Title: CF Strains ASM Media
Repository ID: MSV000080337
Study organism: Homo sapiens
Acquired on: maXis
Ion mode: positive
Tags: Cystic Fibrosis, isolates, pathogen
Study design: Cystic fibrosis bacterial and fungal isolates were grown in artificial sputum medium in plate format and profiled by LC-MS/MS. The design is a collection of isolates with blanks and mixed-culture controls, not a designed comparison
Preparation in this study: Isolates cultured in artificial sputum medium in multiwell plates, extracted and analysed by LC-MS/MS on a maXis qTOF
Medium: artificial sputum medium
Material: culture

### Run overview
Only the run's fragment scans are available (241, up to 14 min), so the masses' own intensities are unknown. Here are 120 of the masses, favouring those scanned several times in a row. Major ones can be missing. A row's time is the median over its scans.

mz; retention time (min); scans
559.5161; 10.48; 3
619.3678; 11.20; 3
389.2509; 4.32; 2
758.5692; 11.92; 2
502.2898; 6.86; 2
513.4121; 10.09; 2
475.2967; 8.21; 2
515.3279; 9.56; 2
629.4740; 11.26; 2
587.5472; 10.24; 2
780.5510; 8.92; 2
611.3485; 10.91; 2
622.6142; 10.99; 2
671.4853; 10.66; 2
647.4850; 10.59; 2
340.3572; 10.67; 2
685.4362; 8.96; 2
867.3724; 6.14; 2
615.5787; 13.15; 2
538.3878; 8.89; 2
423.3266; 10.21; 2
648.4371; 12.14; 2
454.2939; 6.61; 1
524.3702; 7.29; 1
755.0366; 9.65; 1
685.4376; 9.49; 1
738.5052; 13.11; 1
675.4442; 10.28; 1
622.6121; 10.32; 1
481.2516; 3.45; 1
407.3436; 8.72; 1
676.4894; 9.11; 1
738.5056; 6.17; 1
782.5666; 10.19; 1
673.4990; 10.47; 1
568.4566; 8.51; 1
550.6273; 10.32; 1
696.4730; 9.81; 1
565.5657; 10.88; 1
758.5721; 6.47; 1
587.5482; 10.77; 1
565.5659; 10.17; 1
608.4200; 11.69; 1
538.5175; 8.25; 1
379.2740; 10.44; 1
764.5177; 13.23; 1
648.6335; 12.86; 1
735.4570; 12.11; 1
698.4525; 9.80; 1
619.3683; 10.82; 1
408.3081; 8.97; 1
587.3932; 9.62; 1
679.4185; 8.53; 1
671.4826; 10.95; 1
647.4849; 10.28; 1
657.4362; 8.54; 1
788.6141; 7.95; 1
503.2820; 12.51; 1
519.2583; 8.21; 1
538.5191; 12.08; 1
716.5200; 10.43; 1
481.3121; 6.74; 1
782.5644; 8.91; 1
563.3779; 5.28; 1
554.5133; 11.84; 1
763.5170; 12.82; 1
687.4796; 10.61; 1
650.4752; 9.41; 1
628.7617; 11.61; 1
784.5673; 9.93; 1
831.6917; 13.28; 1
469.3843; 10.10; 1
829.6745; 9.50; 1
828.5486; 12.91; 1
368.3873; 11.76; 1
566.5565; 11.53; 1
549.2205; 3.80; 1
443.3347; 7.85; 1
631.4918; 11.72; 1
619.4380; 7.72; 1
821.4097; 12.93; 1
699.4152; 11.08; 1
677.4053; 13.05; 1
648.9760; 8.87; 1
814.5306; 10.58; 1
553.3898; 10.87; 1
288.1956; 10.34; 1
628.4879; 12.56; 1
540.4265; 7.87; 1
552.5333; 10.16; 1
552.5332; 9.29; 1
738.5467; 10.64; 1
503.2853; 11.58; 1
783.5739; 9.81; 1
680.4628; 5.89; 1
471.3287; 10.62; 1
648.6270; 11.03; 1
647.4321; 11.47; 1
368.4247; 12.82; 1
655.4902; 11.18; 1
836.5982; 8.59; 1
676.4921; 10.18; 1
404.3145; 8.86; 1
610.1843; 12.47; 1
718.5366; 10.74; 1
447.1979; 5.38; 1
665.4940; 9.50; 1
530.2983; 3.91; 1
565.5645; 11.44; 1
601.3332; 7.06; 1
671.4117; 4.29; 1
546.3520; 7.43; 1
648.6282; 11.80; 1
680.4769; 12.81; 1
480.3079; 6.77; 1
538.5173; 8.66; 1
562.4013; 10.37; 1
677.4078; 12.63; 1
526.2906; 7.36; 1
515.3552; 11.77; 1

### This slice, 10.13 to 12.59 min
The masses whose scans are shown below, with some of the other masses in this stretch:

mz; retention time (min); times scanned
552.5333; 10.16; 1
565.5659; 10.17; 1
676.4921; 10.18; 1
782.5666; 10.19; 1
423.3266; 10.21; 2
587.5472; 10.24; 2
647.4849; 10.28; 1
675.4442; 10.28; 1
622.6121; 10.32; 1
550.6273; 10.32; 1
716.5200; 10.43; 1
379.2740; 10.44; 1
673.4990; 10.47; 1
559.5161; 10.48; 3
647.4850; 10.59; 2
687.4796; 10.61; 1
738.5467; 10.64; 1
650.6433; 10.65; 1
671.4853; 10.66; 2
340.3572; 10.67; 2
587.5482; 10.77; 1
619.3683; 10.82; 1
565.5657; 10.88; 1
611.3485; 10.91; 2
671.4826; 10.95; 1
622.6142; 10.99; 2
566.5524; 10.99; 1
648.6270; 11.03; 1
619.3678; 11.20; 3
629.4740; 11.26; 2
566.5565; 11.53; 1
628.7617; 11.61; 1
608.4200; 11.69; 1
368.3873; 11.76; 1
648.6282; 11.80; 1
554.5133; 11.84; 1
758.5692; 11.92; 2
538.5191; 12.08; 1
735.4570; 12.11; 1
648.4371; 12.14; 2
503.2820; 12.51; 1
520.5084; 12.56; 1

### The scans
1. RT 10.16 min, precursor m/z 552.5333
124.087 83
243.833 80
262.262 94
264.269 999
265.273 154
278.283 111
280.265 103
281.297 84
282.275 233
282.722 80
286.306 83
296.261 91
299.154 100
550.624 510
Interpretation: Probably Cer 35:1;O2, C35H69NO3, as [M+H]+. Estimated probability 0.74.
Fragment ions: 296.261 C18H34NO2+ | 280.265 C18H34NO+ | 278.283 C19H36N+ | 264.269 C18H34N+

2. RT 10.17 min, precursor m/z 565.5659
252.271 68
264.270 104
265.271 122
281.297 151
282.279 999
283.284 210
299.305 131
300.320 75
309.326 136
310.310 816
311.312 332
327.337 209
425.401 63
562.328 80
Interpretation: [M+H]+ of C36H72N2O2; probably N-[2-(hexadecanoylamino)ethyl]octadecanamide, CCCCCCCCCCCCCCCCCC(=O)NCCNC(=O)CCCCCCCCCCCCCCC or a near isomer. Estimated probability 0.74. Likely class: Fatty Acyls.
Fragment ions: 327.337 C20H43N2O+ | 310.310 C20H40NO+ | 309.326 C20H41N2+ | 299.305 C18H39N2O+ | 282.279 C18H36NO+ | 281.297 C18H37N2+ | 264.270 C18H34N+ | 252.271 C17H34N+

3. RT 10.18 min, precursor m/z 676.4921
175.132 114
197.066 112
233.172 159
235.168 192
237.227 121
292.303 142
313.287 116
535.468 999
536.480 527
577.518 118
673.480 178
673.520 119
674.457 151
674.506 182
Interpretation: Fragments are those of a phosphatidylethanolamine. Mass fits PE 31:1, C36H70NO8P, as [M+H]+. Only the total of carbons and double bonds is known.
Fragment ions: 536.480 C30H67NO4P+ | 535.468 C34H63O4+ | 313.287 C23H37+ | 235.168 C15H23O2+ | 175.132 C9H19O3+

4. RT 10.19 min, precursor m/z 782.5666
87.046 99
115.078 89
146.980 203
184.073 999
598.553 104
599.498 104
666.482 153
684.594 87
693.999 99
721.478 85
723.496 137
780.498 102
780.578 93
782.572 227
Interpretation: Probably PC 36:4, C44H80NO8P, as [M+H]+. Estimated probability 0.74.
Fragment ions: 782.572 C44H81NO8P+ (precursor) | 723.496 C41H72O8P+ (C3H9N lost) | 684.594 C44H78NO4+ (H3PO4 lost) | 666.482 C38H69NO6P+ | 184.073 C5H15NO4P+

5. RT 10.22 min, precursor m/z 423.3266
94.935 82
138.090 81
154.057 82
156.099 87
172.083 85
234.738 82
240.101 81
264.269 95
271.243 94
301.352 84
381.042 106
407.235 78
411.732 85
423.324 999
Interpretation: Best ion formula, uncertain: C29H43O2+. This scan alone may not settle the call.

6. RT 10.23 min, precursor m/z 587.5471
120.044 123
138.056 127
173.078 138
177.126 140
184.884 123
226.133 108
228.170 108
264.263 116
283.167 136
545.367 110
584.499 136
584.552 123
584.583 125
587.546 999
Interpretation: Comes out with scan 2, and together they fit one molecule, C36H72N2O2, as [M+H]+ there and [M+Na]+ here. The ion is then C36H72N2NaO2+.

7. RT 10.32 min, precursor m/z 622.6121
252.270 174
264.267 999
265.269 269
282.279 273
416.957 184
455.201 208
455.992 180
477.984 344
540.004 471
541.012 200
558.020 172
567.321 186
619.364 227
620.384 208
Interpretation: [M+H]+ of Cer 18:1;O2/22:0, C40H79NO3 (rule-based lipid annotation). Double-bond positions are not determined.
Fragment ions: 282.279 C18H36NO+ | 264.267 C18H34N+ | 252.270 C17H34N+

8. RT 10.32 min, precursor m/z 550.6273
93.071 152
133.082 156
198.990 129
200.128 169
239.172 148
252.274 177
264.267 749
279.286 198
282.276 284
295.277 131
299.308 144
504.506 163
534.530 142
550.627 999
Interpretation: Best ion formula, uncertain: C38H80N+. Much of the strong signal is not assigned to this ion.

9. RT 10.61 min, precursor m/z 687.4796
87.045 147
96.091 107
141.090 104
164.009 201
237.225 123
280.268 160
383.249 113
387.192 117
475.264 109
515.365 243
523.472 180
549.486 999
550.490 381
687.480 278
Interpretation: Low-mass fragments fit 87.045 C4H7O2+.

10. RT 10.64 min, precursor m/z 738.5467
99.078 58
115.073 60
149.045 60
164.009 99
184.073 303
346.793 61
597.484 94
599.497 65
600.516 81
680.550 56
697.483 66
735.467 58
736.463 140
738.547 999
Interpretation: Lipid: PC O-34:5 (C42H76NO7P, [M+H]+).
Fragment ions: 738.547 C42H77NO7P+ (precursor) | 184.073 C5H15NO4P+

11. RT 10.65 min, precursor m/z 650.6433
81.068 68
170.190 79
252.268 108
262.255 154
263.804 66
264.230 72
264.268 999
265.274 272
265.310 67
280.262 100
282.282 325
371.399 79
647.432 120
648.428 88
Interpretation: The fragments point to ceramide: Cer 18:1;O2/24:0, C42H83NO3, [M+H]+.
Fragment ions: 280.262 C18H34NO+ | 264.268 C18H34N+ | 264.230 C17H30NO+ | 252.268 C17H34N+ | 170.190 C11H24N+

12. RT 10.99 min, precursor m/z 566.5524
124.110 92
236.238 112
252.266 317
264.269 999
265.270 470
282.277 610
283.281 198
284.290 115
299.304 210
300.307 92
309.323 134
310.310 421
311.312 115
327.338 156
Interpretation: [M+H]+ of Cer 18:1;O2/18:0, C36H71NO3 (rule-based lipid annotation).
Fragment ions: 310.310 C20H40NO+ | 282.277 C18H36NO+ | 264.269 C18H34N+ | 236.238 C16H30N+

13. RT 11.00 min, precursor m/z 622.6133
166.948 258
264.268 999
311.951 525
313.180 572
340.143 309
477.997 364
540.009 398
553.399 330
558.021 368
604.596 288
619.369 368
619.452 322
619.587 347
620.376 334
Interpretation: [M+H]+ of Cer 18:1;O2/22:0, C40H79NO3 (rule-based lipid annotation).
Fragment ions: 264.268 C18H34N+

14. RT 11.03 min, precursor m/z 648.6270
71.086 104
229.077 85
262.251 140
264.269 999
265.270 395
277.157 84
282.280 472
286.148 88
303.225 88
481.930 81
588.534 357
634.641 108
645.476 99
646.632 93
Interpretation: Lipid: Cer 18:1;O2/24:1 (C42H81NO3, [M+H]+).
Fragment ions: 282.280 C18H36NO+ | 264.269 C18H34N+ | 262.251 C18H32N+ | 71.086 C5H11+

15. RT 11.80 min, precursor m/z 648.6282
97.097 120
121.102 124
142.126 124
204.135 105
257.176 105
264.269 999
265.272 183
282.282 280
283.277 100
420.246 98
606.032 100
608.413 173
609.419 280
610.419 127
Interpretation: Level 3: Cer 18:1;O2/24:1 | C42H81NO3 | [M+H]+. Double-bond positions are not determined.
Fragment ions: 264.269 C18H34N+ | 121.102 C9H13+

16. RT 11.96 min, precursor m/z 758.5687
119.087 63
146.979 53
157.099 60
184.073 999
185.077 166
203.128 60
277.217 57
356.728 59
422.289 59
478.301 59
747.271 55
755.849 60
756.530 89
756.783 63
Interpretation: Likely formula C42H80NO8P ([M+H]+, ion C42H81NO8P+). Estimated probability 1.00. Likely class: Glycerophospholipids.
Fragment ions: 422.289 C24H40NO5+ | 277.217 C18H29O2+ | 203.128 C10H19O4+ | 184.073 C5H15NO4P+

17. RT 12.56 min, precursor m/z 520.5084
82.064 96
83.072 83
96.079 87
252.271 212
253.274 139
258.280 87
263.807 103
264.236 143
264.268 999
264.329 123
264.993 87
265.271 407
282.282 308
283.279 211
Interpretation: Fragments are those of a ceramide. Mass fits Cer 18:1;O2/16:0, C34H67NO3, as [M+H-H2O]+. Double-bond positions are not determined.
Fragment ions: 282.282 C18H36NO+ | 264.268 C18H34N+ | 258.280 C16H36NO+ | 82.064 C5H8N+

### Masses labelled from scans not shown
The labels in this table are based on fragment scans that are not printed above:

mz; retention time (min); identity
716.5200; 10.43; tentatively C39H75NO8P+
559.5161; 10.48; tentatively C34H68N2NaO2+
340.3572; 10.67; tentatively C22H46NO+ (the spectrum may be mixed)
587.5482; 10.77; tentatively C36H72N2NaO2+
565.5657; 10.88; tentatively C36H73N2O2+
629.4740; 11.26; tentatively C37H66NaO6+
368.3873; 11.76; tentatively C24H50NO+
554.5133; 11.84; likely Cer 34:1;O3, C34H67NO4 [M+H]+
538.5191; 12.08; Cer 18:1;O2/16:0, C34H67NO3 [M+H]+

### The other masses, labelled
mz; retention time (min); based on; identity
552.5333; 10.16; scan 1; likely Cer 35:1;O2, C35H69NO3 [M+H]+
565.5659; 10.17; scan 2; likely N-[2-(hexadecanoylamino)ethyl]octadecanamide or an isomer, C36H72N2O2 [M+H]+, usually a lab contaminant
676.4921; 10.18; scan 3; PE 31:1, C36H70NO8P [M+H]+
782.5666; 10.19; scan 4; likely PC 36:4, C44H80NO8P [M+H]+
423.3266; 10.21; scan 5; tentatively C29H43O2+
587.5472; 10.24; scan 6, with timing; probably [M+Na]+ of the molecule that gives 565.5659 (likely N-[2-(hexadecanoylamino)ethyl]octadecanamide or an isomer), usually a lab contaminant
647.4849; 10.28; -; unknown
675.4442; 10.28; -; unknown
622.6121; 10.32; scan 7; Cer 18:1;O2/22:0, C40H79NO3 [M+H]+
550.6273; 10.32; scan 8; tentatively C38H80N+ (the spectrum may be mixed)
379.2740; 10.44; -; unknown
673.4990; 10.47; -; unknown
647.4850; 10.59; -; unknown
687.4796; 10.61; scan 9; unknown
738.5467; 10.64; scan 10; PC O-34:5, C42H76NO7P [M+H]+
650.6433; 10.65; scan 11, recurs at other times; Cer 18:1;O2/24:0, C42H83NO3 [M+H]+ (perhaps background, or a peak's tail)
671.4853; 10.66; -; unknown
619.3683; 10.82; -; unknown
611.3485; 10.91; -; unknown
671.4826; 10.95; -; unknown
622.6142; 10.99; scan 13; Cer 18:1;O2/22:0, C40H79NO3 [M+H]+
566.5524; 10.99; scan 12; Cer 18:1;O2/18:0, C36H71NO3 [M+H]+
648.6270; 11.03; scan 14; Cer 18:1;O2/24:1, C42H81NO3 [M+H]+
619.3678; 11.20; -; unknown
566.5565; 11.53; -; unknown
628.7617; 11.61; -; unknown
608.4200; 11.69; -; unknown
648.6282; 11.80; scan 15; Cer 18:1;O2/24:1, C42H81NO3 [M+H]+
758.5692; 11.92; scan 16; probably C42H80NO8P [M+H]+
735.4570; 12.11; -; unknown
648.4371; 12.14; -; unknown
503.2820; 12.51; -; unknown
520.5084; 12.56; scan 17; Cer 18:1;O2/16:0, C34H67NO3 [M+H-H2O]+

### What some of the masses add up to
- At 10.17 min, 2 masses probably come from one molecule, likely N-[2-(hexadecanoylamino)ethyl]octadecanamide or an isomer (C36H72N2O2), usually a lab contaminant: 565.5659 [M+H]+ and 587.5472 [M+Na]+.